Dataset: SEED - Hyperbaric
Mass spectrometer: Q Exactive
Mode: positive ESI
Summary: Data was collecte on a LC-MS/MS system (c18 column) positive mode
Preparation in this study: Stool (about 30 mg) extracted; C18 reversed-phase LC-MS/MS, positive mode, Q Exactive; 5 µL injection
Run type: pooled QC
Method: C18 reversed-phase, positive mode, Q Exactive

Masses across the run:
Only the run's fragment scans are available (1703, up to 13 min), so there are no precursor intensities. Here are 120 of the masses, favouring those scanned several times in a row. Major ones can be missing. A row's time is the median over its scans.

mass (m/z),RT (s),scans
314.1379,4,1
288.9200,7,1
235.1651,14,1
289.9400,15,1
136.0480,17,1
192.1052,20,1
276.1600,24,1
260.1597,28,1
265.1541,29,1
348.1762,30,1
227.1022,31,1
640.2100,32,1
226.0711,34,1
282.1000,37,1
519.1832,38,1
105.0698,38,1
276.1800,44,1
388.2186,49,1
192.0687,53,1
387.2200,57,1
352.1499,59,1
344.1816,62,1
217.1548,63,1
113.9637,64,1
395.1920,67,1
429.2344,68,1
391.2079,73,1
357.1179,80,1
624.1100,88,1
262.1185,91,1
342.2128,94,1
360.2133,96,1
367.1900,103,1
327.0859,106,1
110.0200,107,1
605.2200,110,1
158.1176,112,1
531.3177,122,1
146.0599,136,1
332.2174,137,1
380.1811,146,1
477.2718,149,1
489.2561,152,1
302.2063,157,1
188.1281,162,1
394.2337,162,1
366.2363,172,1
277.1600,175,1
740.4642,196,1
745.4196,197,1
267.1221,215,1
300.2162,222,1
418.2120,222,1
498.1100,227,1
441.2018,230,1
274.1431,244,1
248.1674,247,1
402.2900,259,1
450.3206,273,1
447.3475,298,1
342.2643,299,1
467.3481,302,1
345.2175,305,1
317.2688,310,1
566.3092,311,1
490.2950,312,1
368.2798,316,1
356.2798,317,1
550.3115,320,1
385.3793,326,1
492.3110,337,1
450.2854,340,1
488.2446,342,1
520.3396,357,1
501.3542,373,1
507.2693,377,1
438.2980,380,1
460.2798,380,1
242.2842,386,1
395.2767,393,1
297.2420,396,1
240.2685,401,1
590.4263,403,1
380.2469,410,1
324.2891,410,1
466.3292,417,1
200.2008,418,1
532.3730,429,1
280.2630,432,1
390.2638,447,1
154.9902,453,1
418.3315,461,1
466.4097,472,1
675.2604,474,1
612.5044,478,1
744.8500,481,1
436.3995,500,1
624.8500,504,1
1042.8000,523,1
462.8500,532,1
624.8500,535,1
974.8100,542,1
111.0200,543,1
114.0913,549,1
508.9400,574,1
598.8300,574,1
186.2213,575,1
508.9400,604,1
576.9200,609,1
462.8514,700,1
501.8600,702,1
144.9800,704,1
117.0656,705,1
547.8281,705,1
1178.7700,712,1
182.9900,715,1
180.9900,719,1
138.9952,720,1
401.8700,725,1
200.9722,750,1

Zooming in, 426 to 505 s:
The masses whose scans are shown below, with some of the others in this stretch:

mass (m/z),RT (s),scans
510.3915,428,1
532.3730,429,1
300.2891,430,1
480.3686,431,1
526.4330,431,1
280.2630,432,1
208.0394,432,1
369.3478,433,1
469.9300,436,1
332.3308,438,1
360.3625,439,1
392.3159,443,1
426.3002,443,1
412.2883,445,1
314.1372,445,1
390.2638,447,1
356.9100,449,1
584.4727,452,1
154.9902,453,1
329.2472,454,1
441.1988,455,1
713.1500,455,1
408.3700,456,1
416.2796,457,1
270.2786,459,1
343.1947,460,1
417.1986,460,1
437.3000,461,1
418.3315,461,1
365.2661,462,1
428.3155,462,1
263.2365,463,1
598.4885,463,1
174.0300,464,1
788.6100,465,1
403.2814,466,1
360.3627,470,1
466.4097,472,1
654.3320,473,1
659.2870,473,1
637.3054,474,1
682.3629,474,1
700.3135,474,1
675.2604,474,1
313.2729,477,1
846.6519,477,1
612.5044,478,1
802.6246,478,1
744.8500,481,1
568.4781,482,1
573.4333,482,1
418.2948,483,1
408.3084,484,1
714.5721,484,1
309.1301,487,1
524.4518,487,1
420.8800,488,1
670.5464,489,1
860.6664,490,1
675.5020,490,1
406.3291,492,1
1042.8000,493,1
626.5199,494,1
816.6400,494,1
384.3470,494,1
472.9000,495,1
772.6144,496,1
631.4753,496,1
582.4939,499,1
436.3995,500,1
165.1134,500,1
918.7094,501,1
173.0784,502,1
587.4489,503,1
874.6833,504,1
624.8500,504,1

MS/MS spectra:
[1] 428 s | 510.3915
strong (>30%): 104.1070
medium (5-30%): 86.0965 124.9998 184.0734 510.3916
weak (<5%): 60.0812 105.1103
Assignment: LPC O-18:0, C26H56NO6P, [M+H]+ (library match). The spectrum gives chain length, not branching or attachment site.
Assigned peaks: 510.3916 C26H57NO6P+ (precursor) | 184.0734 C5H15NO4P+ | 124.9998 C2H6O4P+ | 104.1070 C5H14NO+ | 86.0965 C5H12N+ | 60.0812 C3H10N+

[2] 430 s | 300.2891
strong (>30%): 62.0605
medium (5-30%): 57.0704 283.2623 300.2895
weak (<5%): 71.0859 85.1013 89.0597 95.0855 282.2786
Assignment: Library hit: Palmitoylethanolamide; C18H37NO2; [M+H]+; CCCCCCCCCCCCCCCC(=O)NCCO. The spectrum does not place double bonds or branches.
Assigned peaks: 300.2895 C18H38NO2+ (precursor) | 283.2623 C18H35O2+ loss of NH3 | 282.2786 C18H36NO+ loss of H2O | 95.0855 C7H11+ | 85.1013 C6H13+ | 71.0859 C5H11+ | 62.0605 C2H8NO+ | 57.0704 C4H9+

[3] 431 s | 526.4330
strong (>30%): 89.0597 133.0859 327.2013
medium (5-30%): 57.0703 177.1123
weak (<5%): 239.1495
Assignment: C27H60NO8+; most likely C27H56O8 as [M+NH4]+. No structure assigned. (p = 0.99). Likely class: Organooxygen compounds.
Assigned peaks: 327.2013 C14H31O8+ loss of C13H29N | 239.1495 C10H23O6+ | 57.0703 C4H9+
Candidates for C27H56O8 [M+NH4]+, with the chance of each: CCCCCCCCCCCCCOCCOCCOCCOCCOCCOCCOCCO 0.19 | CCCCCCCCCCCC(C)OCCOCCOCCOCCOCCOCCOCCO (in silico) 0.10 | something else 0.71

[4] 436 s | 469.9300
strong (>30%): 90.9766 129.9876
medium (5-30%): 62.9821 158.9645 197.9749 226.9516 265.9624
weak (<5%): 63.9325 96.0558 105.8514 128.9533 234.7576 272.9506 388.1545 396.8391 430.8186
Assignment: Likely inorganic or metal-containing ion. (p = 0.80)

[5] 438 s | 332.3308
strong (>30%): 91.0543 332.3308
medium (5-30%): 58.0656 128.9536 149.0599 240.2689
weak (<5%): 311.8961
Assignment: Benzyl-dimethyl-tetradecylammonium, CCCCCCCCCCCCCC[N+](C)(C)Cc1ccccc1 or a close isomer (C23H42N, [M]+). (p = 0.93). Likely class: Benzene and substituted derivatives.
Assigned peaks: 332.3308 C23H42N+ (precursor) | 240.2689 C16H34N+ loss of C7H8 | 91.0543 C7H7+ | 58.0656 C3H8N+

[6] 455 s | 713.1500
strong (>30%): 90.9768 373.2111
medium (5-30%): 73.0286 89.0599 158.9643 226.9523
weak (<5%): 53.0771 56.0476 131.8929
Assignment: Fragments with one fitting formula: 89.0599 C4H9O2+, 73.0286 C3H5O2+.

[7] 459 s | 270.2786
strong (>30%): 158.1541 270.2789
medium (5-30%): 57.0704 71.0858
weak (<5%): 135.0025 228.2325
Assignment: C17H36NO+; most likely C17H35NO as [M+H]+. No structure assigned. (p = 0.97).
Assigned peaks: 270.2789 C17H36NO+ (precursor) | 228.2325 C14H30NO+ loss of C3H6 | 158.1541 C9H20NO+ loss of C8H16 | 71.0858 C5H11+ loss of C12H25NO | 57.0704 C4H9+
Candidates for C17H35NO [M+H]+, with the chance of each: N,N-bis(2-ethylhexyl)formamide, CCCCC(CC)CN(C=O)CC(CC)CCCC 0.28 | N,N-dioctylformamide, CCCCCCCCN(C=O)CCCCCCCC 0.06 | N-octylnonanamide, CCCCCCCCNC(=O)CCCCCCCC 0.04 | something else 0.62

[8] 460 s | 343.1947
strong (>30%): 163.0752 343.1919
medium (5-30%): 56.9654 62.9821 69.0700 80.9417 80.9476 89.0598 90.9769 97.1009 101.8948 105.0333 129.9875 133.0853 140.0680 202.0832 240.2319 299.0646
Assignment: Fragments with one fitting formula: 97.1009 C7H13+, 89.0598 C4H9O2+, 69.0700 C5H9+. Often a marker: 89.0598 (polyethylene glycol unit); isomers are possible.

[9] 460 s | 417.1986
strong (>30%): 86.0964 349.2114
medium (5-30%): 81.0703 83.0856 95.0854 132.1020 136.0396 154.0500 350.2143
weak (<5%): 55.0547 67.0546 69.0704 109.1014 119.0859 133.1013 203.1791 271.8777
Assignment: Fragments with one fitting formula: 154.0500 C7H8NO3+, 132.1020 C6H14NO2+, 95.0854 C7H11+, 86.0964 C5H12N+, 83.0856 C6H11+, 81.0703 C6H9+. Often a marker: 86.0964 (leucine or isoleucine immonium); isomers are possible.

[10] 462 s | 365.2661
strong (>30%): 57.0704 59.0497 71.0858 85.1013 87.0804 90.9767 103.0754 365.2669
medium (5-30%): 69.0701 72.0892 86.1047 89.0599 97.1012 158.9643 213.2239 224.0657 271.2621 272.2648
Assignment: Ion formula probably C20H38NaO4+. Another ion of the same compound would help confirm this. (p = 0.75).
Assigned peaks: 365.2669 C20H38NaO4+ (precursor) | 271.2621 C17H35O2+ loss of C3H3NaO2 | 103.0754 C5H11O2+ | 97.1012 C7H13+ | 87.0804 C5H11O+ | 85.1013 C6H13+ | 71.0858 C5H11+ | 69.0701 C5H9+ | 59.0497 C3H7O+ | 57.0704 C4H9+

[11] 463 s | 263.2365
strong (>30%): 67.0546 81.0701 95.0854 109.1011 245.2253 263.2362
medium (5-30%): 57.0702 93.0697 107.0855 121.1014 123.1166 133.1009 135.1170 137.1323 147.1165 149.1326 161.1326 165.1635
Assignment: The ion is C18H31O+. (p = 1.00).
Assigned peaks: 263.2362 C18H31O+ (precursor) | 245.2253 C18H29+ loss of H2O | 165.1635 C12H21+ loss of C6H10O | 161.1326 C12H17+ loss of C6H14O | 149.1326 C11H17+ loss of C7H14O | 147.1165 C11H15+ loss of C7H16O | 137.1323 C10H17+ loss of C8H14O | 135.1170 C10H15+ loss of C8H16O | 133.1009 C10H13+ loss of C8H18O | 123.1166 C9H15+ loss of C9H16O | 121.1014 C9H13+ loss of C9H18O | 109.1011 C8H13+ loss of C10H18O | 107.0855 C8H11+ loss of C10H20O | 95.0854 C7H11+ loss of C11H20O | 93.0697 C7H9+ loss of C11H22O | 81.0701 C6H9+ loss of C12H22O | 67.0546 C5H7+ loss of C13H24O | 57.0702 C4H9+

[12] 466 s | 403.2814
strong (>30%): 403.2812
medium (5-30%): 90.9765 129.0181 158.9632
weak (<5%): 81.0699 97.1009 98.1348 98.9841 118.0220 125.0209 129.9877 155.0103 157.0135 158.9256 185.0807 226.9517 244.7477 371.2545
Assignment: Neutral losses: CH4O to 371.2545. Fragments with one fitting formula: 157.0135 C6H5O5+, 97.1009 C7H13+, 81.0699 C6H9+.

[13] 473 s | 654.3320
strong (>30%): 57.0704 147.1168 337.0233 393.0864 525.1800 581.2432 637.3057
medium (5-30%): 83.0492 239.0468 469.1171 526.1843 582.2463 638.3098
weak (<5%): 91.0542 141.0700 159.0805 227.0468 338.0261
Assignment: [M+NH4]+ of C33H50O8P2; best candidate, uncertain: CC(C)(C)c1ccc(OP2(=O)OCC3(CO2)COP(=O)(Oc2ccc(C(C)(C)C)cc2C(C)(C)C)OC3)c(C(C)(C)C)c1. (p = 0.63).
Assigned peaks: 637.3057 C33H51O8P2+ loss of NH3 | 581.2432 C29H43O8P2+ loss of C4H11N | 525.1800 C25H35O8P2+ loss of C8H19N | 469.1171 C21H27O8P2+ loss of C12H27N | 393.0864 C15H23O8P2+ | 337.0233 C11H15O8P2+ | 239.0468 C11H12O4P+ | 159.0805 C11H11O+ | 147.1168 C11H15+ | 141.0700 C11H9+ | 91.0542 C7H7+ | 83.0492 C5H7O+ | 57.0704 C4H9+
Candidates for C33H50O8P2 [M+NH4]+, with the chance of each: CC(C)(C)c1ccc(OP2(=O)OCC3(CO2)COP(=O)(Oc2ccc(C(C)(C)C)cc2C(C)(C)C)OC3)c(C(C)(C)C)c1 0.63 | something else 0.37

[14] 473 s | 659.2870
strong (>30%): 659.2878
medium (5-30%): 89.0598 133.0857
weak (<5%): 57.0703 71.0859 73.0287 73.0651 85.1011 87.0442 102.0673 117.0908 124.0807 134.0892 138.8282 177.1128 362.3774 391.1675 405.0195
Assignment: Elutes with scan 13, and the two masses fit one molecule, C33H50O8P2, as [M+NH4]+ there and [M+Na]+ here. [M+Na]+ of C33H50O8P2; best candidate, uncertain: CC(C)(C)c1ccc(OP2(=O)OCC3(CO2)COP(=O)(Oc2ccc(C(C)(C)C)cc2C(C)(C)C)OC3)c(C(C)(C)C)c1. Another ion of the same compound would help confirm this. (p = 0.60).
Assigned peaks: 659.2878 C33H50NaO8P2+ (precursor) | 391.1675 C21H28O5P+ | 117.0908 C6H13O2+ | 87.0442 C4H7O2+ | 85.1011 C6H13+ | 73.0651 C4H9O+ | 73.0287 C3H5O2+ | 71.0859 C5H11+ | 57.0703 C4H9+

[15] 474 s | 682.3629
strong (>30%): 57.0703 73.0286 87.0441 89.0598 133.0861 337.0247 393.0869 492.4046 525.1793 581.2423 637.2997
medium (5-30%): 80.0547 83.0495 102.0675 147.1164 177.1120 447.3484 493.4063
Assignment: Fragments with one fitting formula: 147.1164 C11H15+, 133.0861 C6H13O3+, 89.0598 C4H9O2+, 87.0441 C4H7O2+, 83.0495 C5H7O+, 73.0286 C3H5O2+, 57.0703 C4H9+. Often a marker: 133.0861 (polyethylene glycol unit), 89.0598 (polyethylene glycol unit); isomers are possible.

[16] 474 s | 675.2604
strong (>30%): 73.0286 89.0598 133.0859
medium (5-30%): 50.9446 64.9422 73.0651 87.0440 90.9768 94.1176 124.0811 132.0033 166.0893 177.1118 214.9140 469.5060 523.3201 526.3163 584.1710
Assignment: Appears at about the same time as scan 13, and together they fit one molecule, C33H50O8P2, as [M+NH4]+ there and [M+K]+ here. [M+K]+ of C33H50O8P2; best candidate, uncertain: CC(C)(C)c1ccc(OP2(=O)OCC3(CO2)COP(=O)(Oc2ccc(C(C)(C)C)cc2C(C)(C)C)OC3)c(C(C)(C)C)c1. Another ion of the same compound would help confirm this. (p = 0.56).
Assigned peaks: 87.0440 C4H7O2+ | 73.0651 C4H9O+ | 73.0286 C3H5O2+

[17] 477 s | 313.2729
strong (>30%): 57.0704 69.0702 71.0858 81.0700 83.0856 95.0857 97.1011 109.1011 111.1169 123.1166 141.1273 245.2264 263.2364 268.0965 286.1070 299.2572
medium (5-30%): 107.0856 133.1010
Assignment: C19H37O3+; most likely C19H36O3 as [M+H]+. No structure assigned. (p = 0.97). Likely class: Fatty Acyls.
Assigned peaks: 299.2572 C18H35O3+ loss of CH2 | 263.2364 C18H31O+ | 245.2264 C18H29+ | 141.1273 C9H17O+ loss of C10H20O2 | 133.1010 C10H13+ | 123.1166 C9H15+ loss of C10H22O3 | 111.1169 C8H15+ | 109.1011 C8H13+ | 107.0856 C8H11+ | 97.1011 C7H13+ | 95.0857 C7H11+ | 83.0856 C6H11+ | 81.0700 C6H9+ | 71.0858 C5H11+ | 69.0702 C5H9+ | 57.0704 C4H9+
Candidates for C19H36O3 [M+H]+, with the chance of each: Methyl 10-oxooctadecanoate, CCCCCCCCC(=O)CCCCCCCCC(=O)OC 0.27 | something else 0.73

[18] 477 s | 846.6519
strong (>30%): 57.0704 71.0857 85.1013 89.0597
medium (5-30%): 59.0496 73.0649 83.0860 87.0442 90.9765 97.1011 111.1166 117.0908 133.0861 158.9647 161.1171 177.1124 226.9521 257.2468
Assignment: C43H92NO14+; most likely C43H88O14 as [M+NH4]+. No structure assigned. (p = 0.73).
Assigned peaks: 257.2468 C16H33O2+ | 177.1124 C8H17O4+ | 161.1171 C8H17O3+ | 133.0861 C6H13O3+ | 117.0908 C6H13O2+ | 111.1166 C8H15+ | 97.1011 C7H13+ | 89.0597 C4H9O2+ | 87.0442 C4H7O2+ | 85.1013 C6H13+ | 83.0860 C6H11+ | 73.0649 C4H9O+ | 71.0857 C5H11+ | 59.0496 C3H7O+ | 57.0704 C4H9+

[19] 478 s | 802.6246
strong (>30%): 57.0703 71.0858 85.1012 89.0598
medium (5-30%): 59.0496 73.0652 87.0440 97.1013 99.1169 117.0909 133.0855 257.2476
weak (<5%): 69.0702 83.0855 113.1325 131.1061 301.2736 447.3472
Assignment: Ion formula probably C41H88NO13+. (p = 0.67).
Assigned peaks: 301.2736 C18H37O3+ | 257.2476 C16H33O2+ | 133.0855 C6H13O3+ | 131.1061 C7H15O2+ | 117.0909 C6H13O2+ | 113.1325 C8H17+ | 99.1169 C7H15+ | 97.1013 C7H13+ | 89.0598 C4H9O2+ | 87.0440 C4H7O2+ | 85.1012 C6H13+ | 83.0855 C6H11+ | 73.0652 C4H9O+ | 71.0858 C5H11+ | 69.0702 C5H9+ | 59.0496 C3H7O+ | 57.0703 C4H9+
Candidates for C41H84O13 [M+NH4]+, with the chance of each: CCCCCCCCCCCCCOCCOCCOCCOCCOCCOCCOCCOCCOCCOCCOCCOCCOCCCC 0.15 | CCCCCCCCCCCCCCCCCOCCOCCOCCOCCOCCOCCOCCOCCOCCOCCOCCOCCO 0.08 | something else 0.77

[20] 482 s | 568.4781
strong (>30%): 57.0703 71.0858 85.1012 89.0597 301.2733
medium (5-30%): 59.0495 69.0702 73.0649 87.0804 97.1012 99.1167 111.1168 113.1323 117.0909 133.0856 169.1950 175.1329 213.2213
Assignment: C30H66NO8+; most likely C30H62O8 as [M+NH4]+. No structure assigned. (p = 0.99).
Assigned peaks: 301.2733 C18H37O3+ | 213.2213 C14H29O+ | 175.1329 C9H19O3+ | 169.1950 C12H25+ | 117.0909 C6H13O2+ | 113.1323 C8H17+ | 111.1168 C8H15+ | 99.1167 C7H15+ | 97.1012 C7H13+ | 87.0804 C5H11O+ | 85.1012 C6H13+ | 73.0649 C4H9O+ | 71.0858 C5H11+ | 69.0702 C5H9+ | 59.0495 C3H7O+ | 57.0703 C4H9+

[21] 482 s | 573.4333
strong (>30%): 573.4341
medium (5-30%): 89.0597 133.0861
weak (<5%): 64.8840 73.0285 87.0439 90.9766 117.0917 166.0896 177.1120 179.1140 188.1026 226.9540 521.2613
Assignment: Elutes with scan 20, and together they fit one molecule, C30H62O8, as [M+NH4]+ there and [M+Na]+ here. That would make the ion C30H62NaO8+.
Assigned peaks: 573.4341 C30H62NaO8+ (precursor) | 117.0917 C6H13O2+ | 87.0439 C4H7O2+ | 73.0285 C3H5O2+

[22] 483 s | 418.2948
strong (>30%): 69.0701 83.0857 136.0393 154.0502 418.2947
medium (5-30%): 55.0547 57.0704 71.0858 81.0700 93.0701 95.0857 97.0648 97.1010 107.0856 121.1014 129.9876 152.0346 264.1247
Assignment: The ion is C25H40NO4+. (p = 1.00).
Assigned peaks: 418.2947 C25H40NO4+ (precursor) | 154.0502 C7H8NO3+ | 152.0346 C7H6NO3+ | 136.0393 C7H6NO2+ | 121.1014 C9H13+ | 107.0856 C8H11+ | 97.1010 C7H13+ | 97.0648 C6H9O+ | 95.0857 C7H11+ | 93.0701 C7H9+ | 83.0857 C6H11+ | 81.0700 C6H9+ | 71.0858 C5H11+ | 69.0701 C5H9+ | 57.0704 C4H9+ | 55.0547 C4H7+

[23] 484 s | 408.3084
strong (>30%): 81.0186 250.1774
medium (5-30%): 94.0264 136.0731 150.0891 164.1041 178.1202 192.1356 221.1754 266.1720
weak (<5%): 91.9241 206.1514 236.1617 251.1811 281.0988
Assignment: Ranked ion formulas (unconfirmed): C22H43NNaO4+, score 0.09.

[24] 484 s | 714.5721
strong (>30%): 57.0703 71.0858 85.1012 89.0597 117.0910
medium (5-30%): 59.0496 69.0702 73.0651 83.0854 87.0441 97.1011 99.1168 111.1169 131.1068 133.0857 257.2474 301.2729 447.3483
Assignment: C37H80NO11+; most likely C37H76O11 as [M+NH4]+. No structure assigned. (p = 0.95). Likely class: Organooxygen compounds.
Assigned peaks: 301.2729 C18H37O3+ | 257.2474 C16H33O2+ | 131.1068 C7H15O2+ | 117.0910 C6H13O2+ | 111.1169 C8H15+ | 99.1168 C7H15+ | 97.1011 C7H13+ | 87.0441 C4H7O2+ | 85.1012 C6H13+ | 83.0854 C6H11+ | 73.0651 C4H9O+ | 71.0858 C5H11+ | 69.0702 C5H9+ | 59.0496 C3H7O+ | 57.0703 C4H9+

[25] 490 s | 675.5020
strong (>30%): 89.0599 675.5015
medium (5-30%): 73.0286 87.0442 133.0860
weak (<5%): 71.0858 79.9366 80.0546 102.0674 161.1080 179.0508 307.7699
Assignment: C35H72NaO10+; most likely C35H72O10 as [M+Na]+. No structure assigned. Another ion of the same compound would help confirm this. (p = 0.89).
Assigned peaks: 675.5015 C35H72NaO10+ (precursor) | 87.0442 C4H7O2+ | 73.0286 C3H5O2+ | 71.0858 C5H11+

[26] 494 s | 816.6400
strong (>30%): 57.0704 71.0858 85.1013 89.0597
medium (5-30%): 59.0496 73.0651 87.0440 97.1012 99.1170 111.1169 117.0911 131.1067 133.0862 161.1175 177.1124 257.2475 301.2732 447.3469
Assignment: C42H90NO13+; most likely C42H86O13 as [M+NH4]+. No structure assigned. (p = 0.96). Likely class: Organooxygen compounds.
Assigned peaks: 447.3469 C28H47O4+ | 301.2732 C18H37O3+ | 257.2475 C16H33O2+ | 177.1124 C8H17O4+ | 161.1175 C8H17O3+ | 133.0862 C6H13O3+ | 131.1067 C7H15O2+ | 117.0911 C6H13O2+ | 111.1169 C8H15+ | 99.1170 C7H15+ | 97.1012 C7H13+ | 89.0597 C4H9O2+ | 87.0440 C4H7O2+ | 85.1013 C6H13+ | 73.0651 C4H9O+ | 71.0858 C5H11+ | 59.0496 C3H7O+ | 57.0704 C4H9+
Candidates for C42H86O13 [M+NH4]+, with the chance of each: CCCCCCCCCCCCCCCCCCOCCOCCOCCOCCOCCOCCOCCOCCOCCOCCOCCOCCO 0.49 | something else 0.51

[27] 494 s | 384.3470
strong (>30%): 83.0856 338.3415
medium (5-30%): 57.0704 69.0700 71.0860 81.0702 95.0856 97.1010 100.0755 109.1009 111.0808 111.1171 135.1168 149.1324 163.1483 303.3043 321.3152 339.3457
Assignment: C23H46NO3+; most likely C23H45NO3 as [M+H]+. No structure assigned. (p = 0.93).
Assigned peaks: 338.3415 C22H44NO+ loss of CH2O2 | 321.3152 C22H41O+ loss of CH5NO2 | 303.3043 C22H39+ | 163.1483 C12H19+ | 149.1324 C11H17+ | 135.1168 C10H15+ | 111.1171 C8H15+ | 111.0808 C7H11O+ | 109.1009 C8H13+ | 100.0755 C5H10NO+ | 97.1010 C7H13+ | 95.0856 C7H11+ | 83.0856 C6H11+ | 81.0702 C6H9+ | 71.0860 C5H11+ | 69.0700 C5H9+ | 57.0704 C4H9+
Candidates for C23H45NO3 [M+H]+, with the chance of each: 23-amino-23-oxotricosanoic acid, NC(=O)CCCCCCCCCCCCCCCCCCCCCC(=O)O 0.14 | something else 0.86

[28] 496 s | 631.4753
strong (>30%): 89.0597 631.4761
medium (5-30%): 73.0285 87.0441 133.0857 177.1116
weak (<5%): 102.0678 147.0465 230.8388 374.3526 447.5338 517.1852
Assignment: [M+Na]+ of C33H68O9; a weak lead is CCCCCCCCCCCCCCCCOCC(C)OCCOCCOCCOCCOCCOCCOCCO or something close to it. (p = 0.52). Likely class: Organooxygen compounds. Another ion of the same compound would help confirm this.
Assigned peaks: 631.4761 C33H68NaO9+ (precursor) | 87.0441 C4H7O2+ | 73.0285 C3H5O2+

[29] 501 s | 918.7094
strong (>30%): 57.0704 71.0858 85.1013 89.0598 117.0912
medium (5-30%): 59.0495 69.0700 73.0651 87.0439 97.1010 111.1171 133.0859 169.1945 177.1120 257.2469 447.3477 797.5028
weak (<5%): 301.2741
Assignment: Fragments with one fitting formula: 169.1945 C12H25+, 133.0859 C6H13O3+, 117.0912 C6H13O2+, 111.1171 C8H15+, 97.1010 C7H13+, 89.0598 C4H9O2+, 87.0439 C4H7O2+, 85.1013 C6H13+, 73.0651 C4H9O+, 71.0858 C5H11+, 69.0700 C5H9+, 59.0495 C3H7O+, 57.0704 C4H9+. Often a marker: 133.0859 (polyethylene glycol unit), 89.0598 (polyethylene glycol unit); isomers are possible.

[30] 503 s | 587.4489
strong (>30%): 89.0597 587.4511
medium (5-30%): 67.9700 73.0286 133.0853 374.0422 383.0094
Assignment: [M+Na]+ of C31H64O8; a weak lead is CCCCCCCCCCCCCCCCCOCCOCCOCCOCCOCCOCCOCCO or something close to it. Another ion of the same compound would help confirm this. (p = 0.51).
Assigned peaks: 587.4511 C31H64NaO8+ (precursor) | 73.0286 C3H5O2+

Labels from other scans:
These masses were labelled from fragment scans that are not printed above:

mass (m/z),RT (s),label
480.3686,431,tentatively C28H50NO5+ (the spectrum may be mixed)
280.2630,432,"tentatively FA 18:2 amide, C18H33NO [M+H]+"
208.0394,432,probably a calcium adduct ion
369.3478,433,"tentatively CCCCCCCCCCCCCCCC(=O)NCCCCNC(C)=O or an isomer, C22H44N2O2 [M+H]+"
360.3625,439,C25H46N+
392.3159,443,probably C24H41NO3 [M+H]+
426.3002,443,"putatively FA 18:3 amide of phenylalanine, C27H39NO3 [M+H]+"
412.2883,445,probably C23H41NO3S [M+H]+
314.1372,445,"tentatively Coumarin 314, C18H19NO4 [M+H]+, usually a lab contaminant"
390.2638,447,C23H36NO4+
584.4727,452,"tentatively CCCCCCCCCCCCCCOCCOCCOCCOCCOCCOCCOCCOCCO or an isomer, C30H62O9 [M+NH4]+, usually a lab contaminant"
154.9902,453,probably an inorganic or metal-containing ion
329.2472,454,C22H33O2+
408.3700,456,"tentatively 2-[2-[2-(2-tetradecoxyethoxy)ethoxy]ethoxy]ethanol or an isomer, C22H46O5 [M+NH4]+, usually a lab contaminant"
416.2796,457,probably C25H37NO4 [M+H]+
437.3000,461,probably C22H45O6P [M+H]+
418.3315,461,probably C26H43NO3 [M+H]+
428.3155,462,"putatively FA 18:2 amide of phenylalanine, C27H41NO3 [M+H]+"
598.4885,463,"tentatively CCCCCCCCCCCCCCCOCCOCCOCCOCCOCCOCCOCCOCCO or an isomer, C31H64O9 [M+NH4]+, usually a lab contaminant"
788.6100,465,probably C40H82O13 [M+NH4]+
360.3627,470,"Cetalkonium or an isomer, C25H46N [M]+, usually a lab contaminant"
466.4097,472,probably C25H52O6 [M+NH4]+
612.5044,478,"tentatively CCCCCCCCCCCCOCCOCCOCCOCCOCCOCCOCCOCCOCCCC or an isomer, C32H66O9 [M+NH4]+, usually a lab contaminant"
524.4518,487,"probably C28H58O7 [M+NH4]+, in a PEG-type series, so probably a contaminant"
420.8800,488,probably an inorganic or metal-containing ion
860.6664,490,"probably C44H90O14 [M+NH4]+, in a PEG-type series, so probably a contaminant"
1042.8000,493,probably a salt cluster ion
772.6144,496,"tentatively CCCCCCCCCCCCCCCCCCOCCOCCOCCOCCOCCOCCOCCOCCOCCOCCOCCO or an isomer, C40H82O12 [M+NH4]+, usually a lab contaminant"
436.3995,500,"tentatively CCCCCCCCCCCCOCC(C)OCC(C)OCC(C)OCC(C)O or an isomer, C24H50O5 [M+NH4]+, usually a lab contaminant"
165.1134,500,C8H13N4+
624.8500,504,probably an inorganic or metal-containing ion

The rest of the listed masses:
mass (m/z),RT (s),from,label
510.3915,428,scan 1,"putatively LPC O-18:0, C26H56NO6P [M+H]+"
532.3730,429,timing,probably [M+Na]+ of the molecule that gives 510.3915 (putatively LPC O-18:0)
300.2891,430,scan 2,"putatively Palmitoylethanolamide or an isomer, C18H37NO2 [M+H]+"
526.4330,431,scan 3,probably C27H56O8 [M+NH4]+
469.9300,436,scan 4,probably an inorganic or metal-containing ion
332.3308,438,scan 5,"Benzyl-dimethyl-tetradecylammonium or an isomer, C23H42N [M]+, usually a lab contaminant"
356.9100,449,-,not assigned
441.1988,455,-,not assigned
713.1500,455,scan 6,not assigned
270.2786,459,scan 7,probably C17H35NO [M+H]+
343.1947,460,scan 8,not assigned
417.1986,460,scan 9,not assigned
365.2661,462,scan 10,tentatively C20H38NaO4+
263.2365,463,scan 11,C18H31O+
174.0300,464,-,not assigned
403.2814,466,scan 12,not assigned
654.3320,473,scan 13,"tentatively CC(C)(C)c1ccc(OP2(=O)OCC3(CO2)COP(=O)(Oc2ccc(C(C)(C)C)cc2C(C)(C)C)OC3)c(C(C)(C)C)c1, C33H50O8P2 [M+NH4]+, usually a lab contaminant"
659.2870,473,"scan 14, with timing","probably [M+Na]+ of the molecule that gives 654.3320 (C33H50O8P2), usually a lab contaminant"
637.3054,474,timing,"probably [M+H]+ of the molecule that gives 654.3320 (C33H50O8P2), usually a lab contaminant"
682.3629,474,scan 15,not assigned
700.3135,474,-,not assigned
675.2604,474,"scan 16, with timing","probably [M+K]+ of the molecule that gives 654.3320 (C33H50O8P2), usually a lab contaminant"
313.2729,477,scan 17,probably C19H36O3 [M+H]+
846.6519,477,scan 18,probably C43H88O14 [M+NH4]+
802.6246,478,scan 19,tentatively C41H88NO13+
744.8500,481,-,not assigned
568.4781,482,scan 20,"probably C30H62O8 [M+NH4]+, in a PEG-type series, so probably a contaminant"
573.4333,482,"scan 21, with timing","probably [M+Na]+ of the molecule that gives 568.4781 (C30H62O8), in a PEG-type series, so probably a contaminant"
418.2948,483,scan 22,C25H40NO4+
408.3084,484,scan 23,not assigned
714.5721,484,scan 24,probably C37H76O11 [M+NH4]+
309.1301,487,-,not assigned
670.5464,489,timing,probably [M+NH4]+ of the molecule that gives 675.5020 (C35H72O10)
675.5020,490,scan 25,probably C35H72O10 [M+Na]+
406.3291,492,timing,probably [M+Na]+ of the molecule that gives 384.3470 (C23H45NO3)
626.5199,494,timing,"probably [M+NH4]+ of the molecule that gives 631.4753 (tentatively CCCCCCCCCCCCCCCCOCC(C)OCCOCCOCCOCCOCCOCCOCCO or an isomer), usually a lab contaminant"
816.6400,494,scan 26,"probably C42H86O13 [M+NH4]+, in a PEG-type series, so probably a contaminant"
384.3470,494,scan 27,probably C23H45NO3 [M+H]+
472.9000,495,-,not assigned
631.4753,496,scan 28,"tentatively CCCCCCCCCCCCCCCCOCC(C)OCCOCCOCCOCCOCCOCCOCCO or an isomer, C33H68O9 [M+Na]+, usually a lab contaminant"
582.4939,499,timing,"probably [M+NH4]+ of the molecule that gives 587.4489 (tentatively CCCCCCCCCCCCCCCCCOCCOCCOCCOCCOCCOCCOCCO or an isomer), usually a lab contaminant"
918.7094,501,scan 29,not assigned
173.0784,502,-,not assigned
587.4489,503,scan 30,"tentatively CCCCCCCCCCCCCCCCCOCCOCCOCCOCCOCCOCCOCCO or an isomer, C31H64O8 [M+Na]+, usually a lab contaminant"
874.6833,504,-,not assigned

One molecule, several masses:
- At 428 s, 2 masses probably come from one molecule, putatively LPC O-18:0 (C26H56NO6P): 510.3915 [M+H]+ and 532.3730 [M+Na]+.
- At 473 s, 4 masses probably come from one molecule, tentatively CC(C)(C)c1ccc(OP2(=O)OCC3(CO2)COP(=O)(Oc2ccc(C(C)(C)C)cc2C(C)(C)C)OC3)c(C(C)(C)C)c1 (C33H50O8P2), usually a lab contaminant: 654.3320 [M+NH4]+, 637.3054 [M+H]+, 659.2870 [M+Na]+ and 675.2604 [M+K]+.
- At 482 s, 2 masses probably come from one molecule, C30H62O8, in a PEG-type series, so probably a contaminant: 568.4781 [M+NH4]+ and 573.4333 [M+Na]+.
- At 490 s, 2 masses probably come from one molecule, C35H72O10: 675.5020 [M+Na]+ and 670.5464 [M+NH4]+.
- At 494 s, 2 masses probably come from one molecule, C23H45NO3: 384.3470 [M+H]+ and 406.3291 [M+Na]+.
- At 496 s, 2 masses probably come from one molecule, tentatively CCCCCCCCCCCCCCCCOCC(C)OCCOCCOCCOCCOCCOCCOCCO or an isomer (C33H68O9), usually a lab contaminant: 631.4753 [M+Na]+ and 626.5199 [M+NH4]+.
- At 503 s, 2 masses probably come from one molecule, tentatively CCCCCCCCCCCCCCCCCOCCOCCOCCOCCOCCOCCOCCO or an isomer (C31H64O8), usually a lab contaminant: 587.4489 [M+Na]+ and 582.4939 [M+NH4]+.